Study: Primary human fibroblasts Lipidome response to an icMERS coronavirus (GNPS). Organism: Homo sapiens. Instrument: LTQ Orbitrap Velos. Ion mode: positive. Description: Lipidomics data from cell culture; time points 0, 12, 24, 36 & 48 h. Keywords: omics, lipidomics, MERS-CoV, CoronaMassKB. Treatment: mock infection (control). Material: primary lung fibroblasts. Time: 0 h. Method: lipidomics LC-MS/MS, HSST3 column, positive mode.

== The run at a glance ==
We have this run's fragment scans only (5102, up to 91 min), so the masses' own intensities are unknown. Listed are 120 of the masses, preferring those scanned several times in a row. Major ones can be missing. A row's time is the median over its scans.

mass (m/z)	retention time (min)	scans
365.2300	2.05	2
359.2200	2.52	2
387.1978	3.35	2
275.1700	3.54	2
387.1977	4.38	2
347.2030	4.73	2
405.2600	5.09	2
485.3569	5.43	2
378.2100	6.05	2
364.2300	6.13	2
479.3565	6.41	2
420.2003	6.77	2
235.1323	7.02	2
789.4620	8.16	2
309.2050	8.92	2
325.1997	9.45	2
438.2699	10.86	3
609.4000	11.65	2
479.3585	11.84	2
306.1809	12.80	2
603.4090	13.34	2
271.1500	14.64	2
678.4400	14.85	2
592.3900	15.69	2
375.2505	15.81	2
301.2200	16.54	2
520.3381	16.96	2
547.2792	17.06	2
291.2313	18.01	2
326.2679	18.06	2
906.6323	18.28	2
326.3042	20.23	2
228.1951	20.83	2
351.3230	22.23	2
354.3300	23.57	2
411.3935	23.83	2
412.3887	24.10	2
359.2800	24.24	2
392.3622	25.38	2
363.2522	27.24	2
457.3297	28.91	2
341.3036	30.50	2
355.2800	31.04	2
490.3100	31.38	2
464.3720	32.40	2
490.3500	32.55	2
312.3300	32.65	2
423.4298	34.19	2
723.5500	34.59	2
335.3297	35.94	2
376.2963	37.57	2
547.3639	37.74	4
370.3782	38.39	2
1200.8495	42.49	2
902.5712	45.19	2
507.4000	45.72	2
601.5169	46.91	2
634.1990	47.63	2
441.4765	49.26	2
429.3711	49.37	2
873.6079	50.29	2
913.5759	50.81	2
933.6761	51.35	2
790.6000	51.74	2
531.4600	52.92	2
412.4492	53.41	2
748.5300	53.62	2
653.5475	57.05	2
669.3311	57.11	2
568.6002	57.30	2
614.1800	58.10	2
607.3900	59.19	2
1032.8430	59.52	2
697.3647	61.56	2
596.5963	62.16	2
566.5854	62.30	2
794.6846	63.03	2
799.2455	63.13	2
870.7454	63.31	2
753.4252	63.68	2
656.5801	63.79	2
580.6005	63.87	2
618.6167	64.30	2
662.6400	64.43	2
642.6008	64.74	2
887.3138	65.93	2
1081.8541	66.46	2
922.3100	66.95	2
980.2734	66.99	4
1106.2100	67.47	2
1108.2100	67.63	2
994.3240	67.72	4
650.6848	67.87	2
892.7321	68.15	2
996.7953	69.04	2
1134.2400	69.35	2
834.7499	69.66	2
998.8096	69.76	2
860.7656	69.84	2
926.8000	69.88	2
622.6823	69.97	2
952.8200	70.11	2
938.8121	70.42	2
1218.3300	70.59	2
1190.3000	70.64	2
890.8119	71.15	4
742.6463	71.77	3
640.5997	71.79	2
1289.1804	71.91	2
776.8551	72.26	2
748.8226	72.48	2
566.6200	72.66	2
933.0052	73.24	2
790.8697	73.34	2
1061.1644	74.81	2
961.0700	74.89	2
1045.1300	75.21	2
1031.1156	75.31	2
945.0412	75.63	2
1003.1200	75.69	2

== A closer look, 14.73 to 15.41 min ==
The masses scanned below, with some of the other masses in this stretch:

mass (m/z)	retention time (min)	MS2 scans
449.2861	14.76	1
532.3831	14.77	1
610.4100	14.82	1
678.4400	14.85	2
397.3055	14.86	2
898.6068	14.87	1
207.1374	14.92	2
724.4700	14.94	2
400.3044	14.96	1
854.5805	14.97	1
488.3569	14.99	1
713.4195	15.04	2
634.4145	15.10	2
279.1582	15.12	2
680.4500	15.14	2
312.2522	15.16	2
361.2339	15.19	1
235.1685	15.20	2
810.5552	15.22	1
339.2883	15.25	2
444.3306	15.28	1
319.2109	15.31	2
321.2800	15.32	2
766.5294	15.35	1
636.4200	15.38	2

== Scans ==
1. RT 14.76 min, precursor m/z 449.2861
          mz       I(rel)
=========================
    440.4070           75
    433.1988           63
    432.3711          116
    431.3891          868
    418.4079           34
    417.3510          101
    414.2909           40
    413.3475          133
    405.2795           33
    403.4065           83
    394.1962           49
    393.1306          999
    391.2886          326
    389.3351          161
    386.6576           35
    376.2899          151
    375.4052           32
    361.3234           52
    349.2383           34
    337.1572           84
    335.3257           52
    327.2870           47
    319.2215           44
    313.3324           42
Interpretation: Composition C24H42NaO6+; not identified further. Another ion of the same compound would help confirm this.

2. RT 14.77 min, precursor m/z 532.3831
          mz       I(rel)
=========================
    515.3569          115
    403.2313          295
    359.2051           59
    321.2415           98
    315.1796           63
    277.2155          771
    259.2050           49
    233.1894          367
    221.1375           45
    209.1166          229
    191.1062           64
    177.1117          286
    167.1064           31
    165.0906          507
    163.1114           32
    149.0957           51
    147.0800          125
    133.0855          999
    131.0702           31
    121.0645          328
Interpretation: [M+NH4]+ of C28H50O8; a weak lead is CC(C)(C)CC(C)(C)c1ccc(OCCOCCOCCOCCOCCOCCOCCO)cc1 or something close to it. Confidence 0.52. Class: Benzene and substituted derivatives.
Structure candidates for C28H50O8 [M+NH4]+, most likely first:
- CC(C)(C)CC(C)(C)c1ccc(OCCOCCOCCOCCOCCOCCOCCO)cc1: 0.43
- none of these: 0.57
Peak formulas, by exact mass:
- 121.0645 = C8H9O+
- 147.0800 = C10H11O+
- 149.0957 = C10H13O+
- 165.0906 = C10H13O2+
- 191.1062 = C12H15O2+
- 209.1166 = C12H17O3+
- 233.1894 = C16H25O+
- 259.2050 = C18H27O+
- 277.2155 = C18H29O2+
- 315.1796 = C16H27O6+
- 359.2051 = C18H31O7+
- 403.2313 = C20H35O8+
- 515.3569 = C28H51O8+ (NH3 lost)

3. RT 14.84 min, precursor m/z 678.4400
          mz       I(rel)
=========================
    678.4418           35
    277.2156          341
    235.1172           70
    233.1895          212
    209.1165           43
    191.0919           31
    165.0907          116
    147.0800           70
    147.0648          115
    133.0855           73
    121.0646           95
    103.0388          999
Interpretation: C34H64NO12+; most likely C34H60O12 as [M+NH4]+. No structure assigned. Confidence 0.99.
Structure candidates for C34H60O12 [M+NH4]+, most likely first:
- CC(C)(C)CC(C)(C)c1ccc(OCCOCCOCCOCCOCCOCCOCCOCCOCCOCC(=O)O)cc1 (in silico): 0.14
- CCCCCCCCc1ccc(OCCOCCOCCOCCOCCOCCOCCOCCOCCOCC(=O)O)cc1: 0.14
- none of these: 0.72
Peak formulas, by exact mass:
- 103.0388 = C4H7O3+
- 121.0646 = C8H9O+
- 133.0855 = C6H13O3+
- 147.0648 = C6H11O4+
- 147.0800 = C10H11O+
- 165.0907 = C10H13O2+
- 209.1165 = C12H17O3+
- 233.1895 = C16H25O+
- 235.1172 = C10H19O6+
- 277.2156 = C18H29O2+
- 678.4418 = precursor

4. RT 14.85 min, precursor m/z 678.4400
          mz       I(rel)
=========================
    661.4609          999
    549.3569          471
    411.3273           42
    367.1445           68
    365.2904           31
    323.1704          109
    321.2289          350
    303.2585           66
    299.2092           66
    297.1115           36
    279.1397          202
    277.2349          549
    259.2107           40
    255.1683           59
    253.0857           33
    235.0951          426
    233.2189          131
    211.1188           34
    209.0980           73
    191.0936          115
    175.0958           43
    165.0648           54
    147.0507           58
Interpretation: Composition C34H64NO12+; not identified further. A better scan would help confirm this.

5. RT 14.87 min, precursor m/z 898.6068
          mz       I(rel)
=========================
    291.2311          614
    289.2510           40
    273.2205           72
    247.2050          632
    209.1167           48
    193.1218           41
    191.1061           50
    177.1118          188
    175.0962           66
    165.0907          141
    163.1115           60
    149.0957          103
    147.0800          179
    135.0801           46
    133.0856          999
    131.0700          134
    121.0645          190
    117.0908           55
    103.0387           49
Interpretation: [M+NH4]+ of C45H84O16; a weak lead is CCCCCCCCCc1ccc(OCCOCCOCCOCCOCCOCCOCCOCCOCCOCCOCCOCCOCCOCCOCCO)cc1 or something close to it. Confidence 0.52.
Structure candidates for C45H84O16 [M+NH4]+, most likely first:
- CCCCCCCCCc1ccc(OCCOCCOCCOCCOCCOCCOCCOCCOCCOCCOCCOCCOCCOCCOCCO)cc1: 0.16
- CCCCCC(C)(CC)c1ccc(OCCOCCOCCOCCOCCOCCOCCOCCOCCOCCOCCOCCOCCOCCOCCO)cc1: 0.04
- none of these: 0.80
Peak formulas, by exact mass:
- 103.0387 = C4H7O3+
- 117.0908 = C6H13O2+
- 121.0645 = C8H9O+
- 131.0700 = C6H11O3+
- 133.0856 = C6H13O3+
- 135.0801 = C9H11O+
- 147.0800 = C10H11O+
- 149.0957 = C10H13O+
- 163.1115 = C11H15O+
- 165.0907 = C10H13O2+
- 175.0962 = C8H15O4+
- 177.1118 = C8H17O4+
- 191.1061 = C12H15O2+
- 193.1218 = C12H17O2+
- 209.1167 = C12H17O3+
- 247.2050 = C17H27O+
- 273.2205 = C19H29O+
- 291.2311 = C19H31O2+

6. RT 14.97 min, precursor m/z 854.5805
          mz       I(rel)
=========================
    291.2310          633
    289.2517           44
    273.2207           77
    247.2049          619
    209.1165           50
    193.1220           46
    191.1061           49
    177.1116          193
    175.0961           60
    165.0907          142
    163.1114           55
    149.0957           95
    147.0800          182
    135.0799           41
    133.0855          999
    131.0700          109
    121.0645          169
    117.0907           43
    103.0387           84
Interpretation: [M+NH4]+ of C43H80O15; a weak lead is CCCCCCCCCc1ccc(OCCOCCOCCOCCOCCOCCOCCOCCOCCOCCOCCOCCOCCOCCO)cc1 or something close to it. Confidence 0.52. Class: Phenol ethers.
Structure candidates for C43H80O15 [M+NH4]+, most likely first:
- CCCCCCCCCc1ccc(OCCOCCOCCOCCOCCOCCOCCOCCOCCOCCOCCOCCOCCOCCO)cc1: 0.15
- CCC(C)CCC(CC)c1ccc(OCCOCCOCCOCCOCCOCCOCCOCCOCCOCCOCCOCCOCCOCCO)cc1: 0.04
- CCCCCCC(C)(C)c1ccc(OCCOCCOCCOCCOCCOCCOCCOCCOCCOCCOCCOCCOCCOCCO)cc1: 0.03
- none of these: 0.78
Peak formulas, by exact mass:
- 103.0387 = C4H7O3+
- 117.0907 = C6H13O2+
- 121.0645 = C8H9O+
- 131.0700 = C6H11O3+
- 133.0855 = C6H13O3+
- 135.0799 = C9H11O+
- 147.0800 = C10H11O+
- 149.0957 = C10H13O+
- 163.1114 = C11H15O+
- 165.0907 = C10H13O2+
- 175.0961 = C8H15O4+
- 177.1116 = C8H17O4+
- 191.1061 = C12H15O2+
- 193.1220 = C12H17O2+
- 209.1165 = C12H17O3+
- 247.2049 = C17H27O+
- 273.2207 = C19H29O+
- 289.2517 = C20H33O+
- 291.2310 = C19H31O2+

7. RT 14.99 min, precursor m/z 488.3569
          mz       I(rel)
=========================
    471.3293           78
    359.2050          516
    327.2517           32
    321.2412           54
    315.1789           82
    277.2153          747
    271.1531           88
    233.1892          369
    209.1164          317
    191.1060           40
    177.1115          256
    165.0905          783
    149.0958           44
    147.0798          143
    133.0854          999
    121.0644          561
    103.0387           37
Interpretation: [M+NH4]+ of C26H46O7; a weak lead is CC(C)(C)CC(C)(C)c1ccc(OCCOCCOCCOCCOCCOCCO)cc1 or something close to it. Confidence 0.53. Class: Benzene and substituted derivatives.
Structure candidates for C26H46O7 [M+NH4]+, most likely first:
- CC(C)(C)CC(C)(C)c1ccc(OCCOCCOCCOCCOCCOCCO)cc1: 0.42
- none of these: 0.58
Peak formulas, by exact mass:
- 121.0644 = C8H9O+
- 147.0798 = C10H11O+
- 149.0958 = C10H13O+
- 165.0905 = C10H13O2+
- 209.1164 = C12H17O3+
- 233.1892 = C16H25O+
- 271.1531 = C14H23O5+
- 315.1789 = C16H27O6+
- 359.2050 = C18H31O7+
- 471.3293 = C26H47O7+ (NH3 lost)

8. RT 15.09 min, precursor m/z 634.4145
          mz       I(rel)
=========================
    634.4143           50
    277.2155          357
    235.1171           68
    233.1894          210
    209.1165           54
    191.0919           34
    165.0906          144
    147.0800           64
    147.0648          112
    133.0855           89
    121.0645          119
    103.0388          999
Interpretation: C32H60NO11+; most likely C32H56O11 as [M+NH4]+. No structure assigned. Confidence 0.92.
Structure candidates for C32H56O11 [M+NH4]+, most likely first:
- CC(C)(C)CC(C)(C)c1ccc(OCCOCCOCCOCCOCCOCCOCCOCCOCC(=O)O)cc1 (in silico): 0.16
- CCCCCCCCc1ccc(OCCOCCOCCOCCOCCOCCOCCOCCOCC(=O)O)cc1: 0.07
- CCCCCCCCc1ccccc1OCCOCCOCCOCCOCCOCCOCCOCCOCC(=O)O: 0.04
- none of these: 0.73
Peak formulas, by exact mass:
- 103.0388 = C4H7O3+
- 121.0645 = C8H9O+
- 133.0855 = C6H13O3+
- 147.0648 = C6H11O4+
- 147.0800 = C10H11O+
- 165.0906 = C10H13O2+
- 209.1165 = C12H17O3+
- 233.1894 = C16H25O+
- 235.1171 = C10H19O6+
- 277.2155 = C18H29O2+
- 634.4143 = precursor

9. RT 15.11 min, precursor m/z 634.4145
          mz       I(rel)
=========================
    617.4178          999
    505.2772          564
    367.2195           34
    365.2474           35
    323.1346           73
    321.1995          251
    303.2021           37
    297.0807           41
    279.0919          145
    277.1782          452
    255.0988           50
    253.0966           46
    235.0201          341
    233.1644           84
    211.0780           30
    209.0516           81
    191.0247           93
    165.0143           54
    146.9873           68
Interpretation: Composition C32H60NO11+; not identified further. A better scan would help confirm this.

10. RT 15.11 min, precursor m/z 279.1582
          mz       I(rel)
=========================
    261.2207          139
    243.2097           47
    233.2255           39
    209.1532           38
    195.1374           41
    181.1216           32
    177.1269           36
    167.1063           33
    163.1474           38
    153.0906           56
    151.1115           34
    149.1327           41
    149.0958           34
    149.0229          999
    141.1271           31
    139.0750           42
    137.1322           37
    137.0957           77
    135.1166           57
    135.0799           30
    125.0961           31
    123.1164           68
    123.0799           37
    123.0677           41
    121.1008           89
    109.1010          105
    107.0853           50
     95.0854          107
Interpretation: C16H23O4+; most likely C16H22O4 as [M+H]+. No structure assigned. Confidence 0.97. Class: Benzene and substituted derivatives.
Structure candidates for C16H22O4 [M+H]+, most likely first:
- Dibutyl phthalate, CCCCOC(=O)c1ccccc1C(=O)OCCCC: 0.20
- Diisobutyl phthalate, CC(C)COC(=O)c1ccccc1C(=O)OCC(C)C: 0.11
- MEHP, CCCCC(CC)COC(=O)c1ccccc1C(=O)O: 0.06
- Octyl hydrogen phthalate, CCCCCCCCOC(=O)c1ccccc1C(=O)O: 0.04
- none of these: 0.59
Peak formulas, by exact mass:
- 95.0854 = C7H11+
- 107.0853 = C8H11+
- 109.1010 = C8H13+
- 121.1008 = C9H13+
- 123.1164 = C9H15+
- 135.1166 = C10H15+
- 137.0957 = C9H13O+
- 139.0750 = C8H11O2+
- 149.0229 = C8H5O3+
- 149.1327 = C11H17+
- 153.0906 = C9H13O2+
- 195.1374 = C12H19O2+ (C4H4O2 lost)

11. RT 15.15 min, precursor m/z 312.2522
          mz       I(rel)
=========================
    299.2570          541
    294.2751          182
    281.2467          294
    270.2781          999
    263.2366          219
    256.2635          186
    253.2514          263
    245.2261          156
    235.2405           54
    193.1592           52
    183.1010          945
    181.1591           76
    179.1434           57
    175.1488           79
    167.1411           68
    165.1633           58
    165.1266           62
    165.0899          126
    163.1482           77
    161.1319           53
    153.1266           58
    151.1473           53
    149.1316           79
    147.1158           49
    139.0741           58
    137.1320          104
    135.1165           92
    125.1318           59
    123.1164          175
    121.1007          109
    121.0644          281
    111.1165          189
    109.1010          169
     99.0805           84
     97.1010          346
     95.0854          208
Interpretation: Ion formula probably C18H34NO3+. A better scan would help confirm this. Confidence 0.67.
Peak formulas, by exact mass:
- 95.0854 = C7H11+
- 97.1010 = C7H13+
- 99.0805 = C6H11O+
- 109.1010 = C8H13+
- 111.1165 = C8H15+
- 121.0644 = C8H9O+
- 121.1007 = C9H13+
- 123.1164 = C9H15+
- 125.1318 = C9H17+
- 135.1165 = C10H15+
- 137.1320 = C10H17+
- 139.0741 = C8H11O2+
- 147.1158 = C11H15+
- 149.1316 = C11H17+
- 151.1473 = C11H19+
- 153.1266 = C10H17O+
- 161.1319 = C12H17+
- 163.1482 = C12H19+
- 165.0899 = C10H13O2+
- 165.1266 = C11H17O+
- 165.1633 = C12H21+
- 179.1434 = C12H19O+
- 181.1591 = C12H21O+
- 183.1010 = C10H15O3+
- 193.1592 = C13H21O+
- 235.2405 = C17H31+ (CH3NO3 lost)
- 253.2514 = C17H33O+ (CHNO2 lost)
- 256.2635 = C16H34NO+ (C2O2 lost)

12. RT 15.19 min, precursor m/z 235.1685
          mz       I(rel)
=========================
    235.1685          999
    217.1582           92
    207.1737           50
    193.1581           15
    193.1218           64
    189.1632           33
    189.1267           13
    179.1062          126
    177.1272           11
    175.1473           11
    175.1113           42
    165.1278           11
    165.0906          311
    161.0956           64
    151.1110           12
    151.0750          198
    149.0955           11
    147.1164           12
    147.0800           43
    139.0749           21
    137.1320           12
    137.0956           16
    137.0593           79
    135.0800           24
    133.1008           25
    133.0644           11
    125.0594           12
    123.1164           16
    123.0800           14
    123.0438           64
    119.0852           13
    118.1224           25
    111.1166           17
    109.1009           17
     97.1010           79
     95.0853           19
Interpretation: C15H23O2+; most likely C15H22O2 as [M+H]+. No structure assigned. Confidence 0.94.
Peak formulas, by exact mass:
- 95.0853 = C7H11+
- 97.1010 = C7H13+
- 109.1009 = C8H13+
- 111.1166 = C8H15+
- 119.0852 = C9H11+
- 123.0438 = C7H7O2+
- 123.0800 = C8H11O+
- 123.1164 = C9H15+
- 133.1008 = C10H13+
- 135.0800 = C9H11O+
- 137.0593 = C8H9O2+ (C7H14 lost)
- 137.0956 = C9H13O+ (C6H10O lost)
- 139.0749 = C8H11O2+ (C7H12 lost)
- 147.0800 = C10H11O+ (C5H12O lost)
- 147.1164 = C11H15+ (C4H8O2 lost)
- 151.0750 = C9H11O2+ (C6H12 lost)
- 161.0956 = C11H13O+ (C4H10O lost)
- 165.0906 = C10H13O2+ (C5H10 lost)
- 175.1113 = C12H15O+ (C3H8O lost)
- 179.1062 = C11H15O2+ (C4H8 lost)
- 189.1267 = C13H17O+ (C2H6O lost)
- 189.1632 = C14H21+ (CH2O2 lost)
- 193.1218 = C12H17O2+ (C3H6 lost)
- 193.1581 = C13H21O+ (C2H2O lost)
- 207.1737 = C14H23O+ (CO lost)
- 217.1582 = C15H21O+ (H2O lost)
- 235.1685 = precursor

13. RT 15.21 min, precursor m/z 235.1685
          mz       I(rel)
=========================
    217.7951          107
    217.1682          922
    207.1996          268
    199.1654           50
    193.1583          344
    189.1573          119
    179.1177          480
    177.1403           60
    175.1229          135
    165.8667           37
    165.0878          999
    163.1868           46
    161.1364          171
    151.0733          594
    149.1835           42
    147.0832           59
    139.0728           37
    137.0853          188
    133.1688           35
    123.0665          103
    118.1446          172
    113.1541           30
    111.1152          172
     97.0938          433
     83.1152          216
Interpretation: Composition C15H23O2+; not identified further. A better scan would help confirm this. Some main peaks are unassigned, so the spectrum may be mixed.

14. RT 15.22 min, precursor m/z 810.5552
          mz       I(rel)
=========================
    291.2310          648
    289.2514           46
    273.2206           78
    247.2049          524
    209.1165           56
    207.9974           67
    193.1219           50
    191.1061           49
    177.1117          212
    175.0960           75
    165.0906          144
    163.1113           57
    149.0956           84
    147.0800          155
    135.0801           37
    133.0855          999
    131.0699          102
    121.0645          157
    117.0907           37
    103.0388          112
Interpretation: [M+NH4]+ of C41H76O14; a weak lead is CCCCCCCCCc1ccc(OCCOCCOCCOCCOCCOCCOCCOCCOCCOCCOCCOCCOCCO)cc1 or something close to it. Confidence 0.53. Class: Phenol ethers.
Structure candidates for C41H76O14 [M+NH4]+, most likely first:
- CCCCCCCCCc1ccc(OCCOCCOCCOCCOCCOCCOCCOCCOCCOCCOCCOCCOCCO)cc1: 0.28
- CCC(C)CCC(CC)c1ccc(OCCOCCOCCOCCOCCOCCOCCOCCOCCOCCOCCOCCOCCO)cc1: 0.06
- CCCCCCC(C)(C)c1ccc(OCCOCCOCCOCCOCCOCCOCCOCCOCCOCCOCCOCCOCCO)cc1: 0.05
- CCCCCC(C)(CC)c1ccc(OCCOCCOCCOCCOCCOCCOCCOCCOCCOCCOCCOCCOCCO)cc1: 0.04
- none of these: 0.57
Peak formulas, by exact mass:
- 103.0388 = C4H7O3+
- 121.0645 = C8H9O+
- 131.0699 = C6H11O3+
- 133.0855 = C6H13O3+
- 147.0800 = C10H11O+
- 149.0956 = C10H13O+
- 163.1113 = C11H15O+
- 165.0906 = C10H13O2+
- 175.0960 = C8H15O4+
- 177.1117 = C8H17O4+
- 191.1061 = C12H15O2+
- 193.1219 = C12H17O2+
- 209.1165 = C12H17O3+
- 247.2049 = C17H27O+
- 273.2206 = C19H29O+
- 289.2514 = C20H33O+
- 291.2310 = C19H31O2+

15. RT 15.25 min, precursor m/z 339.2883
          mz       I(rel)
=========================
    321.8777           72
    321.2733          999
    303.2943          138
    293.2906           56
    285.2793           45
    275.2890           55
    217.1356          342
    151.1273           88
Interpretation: Composition C21H39O3+; not identified further. A better scan would help confirm this.

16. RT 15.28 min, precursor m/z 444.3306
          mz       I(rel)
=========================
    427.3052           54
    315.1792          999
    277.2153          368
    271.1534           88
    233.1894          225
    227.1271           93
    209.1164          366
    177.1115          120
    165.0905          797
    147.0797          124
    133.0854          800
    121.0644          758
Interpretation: [M+NH4]+ of C24H42O6; best candidate, uncertain: CC(C)(C)CC(C)(C)c1ccc(OCCOCCOCCOCCOCCO)cc1. Confidence 0.58. Class: Benzene and substituted derivatives.
Structure candidates for C24H42O6 [M+NH4]+, most likely first:
- CC(C)(C)CC(C)(C)c1ccc(OCCOCCOCCOCCOCCO)cc1: 0.58
- CCCCCC(C)(C)c1ccc(OCCOCCOCCOCCOCCO)cc1: 0.04
- none of these: 0.38
Peak formulas, by exact mass:
- 121.0644 = C8H9O+
- 147.0797 = C10H11O+
- 165.0905 = C10H13O2+
- 209.1164 = C12H17O3+
- 227.1271 = C12H19O4+
- 233.1894 = C16H25O+
- 271.1534 = C14H23O5+
- 315.1792 = C16H27O6+
- 427.3052 = C24H43O6+ (NH3 lost)

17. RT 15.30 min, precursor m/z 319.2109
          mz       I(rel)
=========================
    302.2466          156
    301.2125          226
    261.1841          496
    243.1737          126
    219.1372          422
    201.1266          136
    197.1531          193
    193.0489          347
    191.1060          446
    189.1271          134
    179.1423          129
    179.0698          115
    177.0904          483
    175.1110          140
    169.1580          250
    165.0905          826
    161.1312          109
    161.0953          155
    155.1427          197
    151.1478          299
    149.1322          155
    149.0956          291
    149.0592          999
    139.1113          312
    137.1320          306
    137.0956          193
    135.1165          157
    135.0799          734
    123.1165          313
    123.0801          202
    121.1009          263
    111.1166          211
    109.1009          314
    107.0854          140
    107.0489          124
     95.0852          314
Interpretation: Fragments with one fitting formula: 151.1478 C11H19+, 137.1320 C10H17+, 123.1165 C9H15+, 111.1166 C8H15+, 109.1009 C8H13+, 107.0854 C8H11+, 95.0852 C7H11+. Formula candidates: C17H27N4O2+ 0.11. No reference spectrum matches.

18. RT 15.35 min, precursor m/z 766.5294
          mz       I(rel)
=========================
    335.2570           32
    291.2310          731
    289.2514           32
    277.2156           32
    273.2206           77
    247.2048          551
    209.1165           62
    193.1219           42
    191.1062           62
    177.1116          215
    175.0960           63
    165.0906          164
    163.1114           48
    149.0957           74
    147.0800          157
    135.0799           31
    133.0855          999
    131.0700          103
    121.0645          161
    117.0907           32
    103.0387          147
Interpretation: [M+NH4]+ of C39H72O13; a weak lead is CCCCCCCCCc1ccc(OCCOCCOCCOCCOCCOCCOCCOCCOCCOCCOCCOCCO)cc1 or something close to it. Confidence 0.53. Class: Phenol ethers.
Structure candidates for C39H72O13 [M+NH4]+, most likely first:
- CCCCCCCCCc1ccc(OCCOCCOCCOCCOCCOCCOCCOCCOCCOCCOCCOCCO)cc1: 0.25
- CCC(C)CCC(CC)c1ccc(OCCOCCOCCOCCOCCOCCOCCOCCOCCOCCOCCOCCO)cc1: 0.04
- CCCCCCC(C)(C)c1ccc(OCCOCCOCCOCCOCCOCCOCCOCCOCCOCCOCCOCCO)cc1: 0.03
- none of these: 0.68
Peak formulas, by exact mass:
- 103.0387 = C4H7O3+
- 121.0645 = C8H9O+
- 131.0700 = C6H11O3+
- 133.0855 = C6H13O3+
- 147.0800 = C10H11O+
- 149.0957 = C10H13O+
- 163.1114 = C11H15O+
- 165.0906 = C10H13O2+
- 175.0960 = C8H15O4+
- 177.1116 = C8H17O4+
- 191.1062 = C12H15O2+
- 193.1219 = C12H17O2+
- 209.1165 = C12H17O3+
- 247.2048 = C17H27O+
- 273.2206 = C19H29O+
- 291.2310 = C19H31O2+

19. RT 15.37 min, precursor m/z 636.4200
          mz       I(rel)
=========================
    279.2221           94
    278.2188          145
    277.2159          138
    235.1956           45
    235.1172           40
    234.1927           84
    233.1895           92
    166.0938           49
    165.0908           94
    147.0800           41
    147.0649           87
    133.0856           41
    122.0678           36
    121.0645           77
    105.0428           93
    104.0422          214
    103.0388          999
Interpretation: Ion formula probably C32H60NO11+. What was isolated is the M+2 isotope of that ion. Confidence 0.54.

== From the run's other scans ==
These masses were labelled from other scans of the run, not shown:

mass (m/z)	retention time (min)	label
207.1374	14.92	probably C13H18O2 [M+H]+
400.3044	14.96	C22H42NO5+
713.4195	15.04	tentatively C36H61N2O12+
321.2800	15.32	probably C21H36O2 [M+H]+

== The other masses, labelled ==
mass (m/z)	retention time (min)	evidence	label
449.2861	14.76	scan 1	probably C24H42NaO6+
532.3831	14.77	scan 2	tentatively CC(C)(C)CC(C)(C)c1ccc(OCCOCCOCCOCCOCCOCCOCCO)cc1 or an isomer, C28H50O8 [M+NH4]+, usually a lab contaminant
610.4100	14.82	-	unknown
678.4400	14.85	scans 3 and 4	probably C34H60O12 [M+NH4]+, in a PEG-type series, so probably a contaminant
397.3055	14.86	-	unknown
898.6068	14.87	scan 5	tentatively CCCCCCCCCc1ccc(OCCOCCOCCOCCOCCOCCOCCOCCOCCOCCOCCOCCOCCOCCOCCO)cc1 or an isomer, C45H84O16 [M+NH4]+, usually a lab contaminant
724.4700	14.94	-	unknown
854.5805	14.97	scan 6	tentatively CCCCCCCCCc1ccc(OCCOCCOCCOCCOCCOCCOCCOCCOCCOCCOCCOCCOCCOCCO)cc1 or an isomer, C43H80O15 [M+NH4]+, usually a lab contaminant
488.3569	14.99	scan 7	tentatively CC(C)(C)CC(C)(C)c1ccc(OCCOCCOCCOCCOCCOCCO)cc1 or an isomer, C26H46O7 [M+NH4]+, usually a lab contaminant
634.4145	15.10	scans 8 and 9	probably C32H56O11 [M+NH4]+, in a PEG-type series, so probably a contaminant
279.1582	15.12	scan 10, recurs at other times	probably C16H22O4 [M+H]+ (perhaps background, or a peak's tail)
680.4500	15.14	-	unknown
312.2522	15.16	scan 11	tentatively C18H34NO3+
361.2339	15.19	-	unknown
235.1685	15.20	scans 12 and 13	probably C15H22O2 [M+H]+
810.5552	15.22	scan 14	tentatively CCCCCCCCCc1ccc(OCCOCCOCCOCCOCCOCCOCCOCCOCCOCCOCCOCCOCCO)cc1 or an isomer, C41H76O14 [M+NH4]+, usually a lab contaminant
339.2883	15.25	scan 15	probably C21H39O3+
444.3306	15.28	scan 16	tentatively CC(C)(C)CC(C)(C)c1ccc(OCCOCCOCCOCCOCCO)cc1, C24H42O6 [M+NH4]+, usually a lab contaminant
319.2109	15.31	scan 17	unknown
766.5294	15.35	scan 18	tentatively CCCCCCCCCc1ccc(OCCOCCOCCOCCOCCOCCOCCOCCOCCOCCOCCOCCO)cc1 or an isomer, C39H72O13 [M+NH4]+, usually a lab contaminant
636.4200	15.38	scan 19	perhaps an isotope peak of C32H60NO11+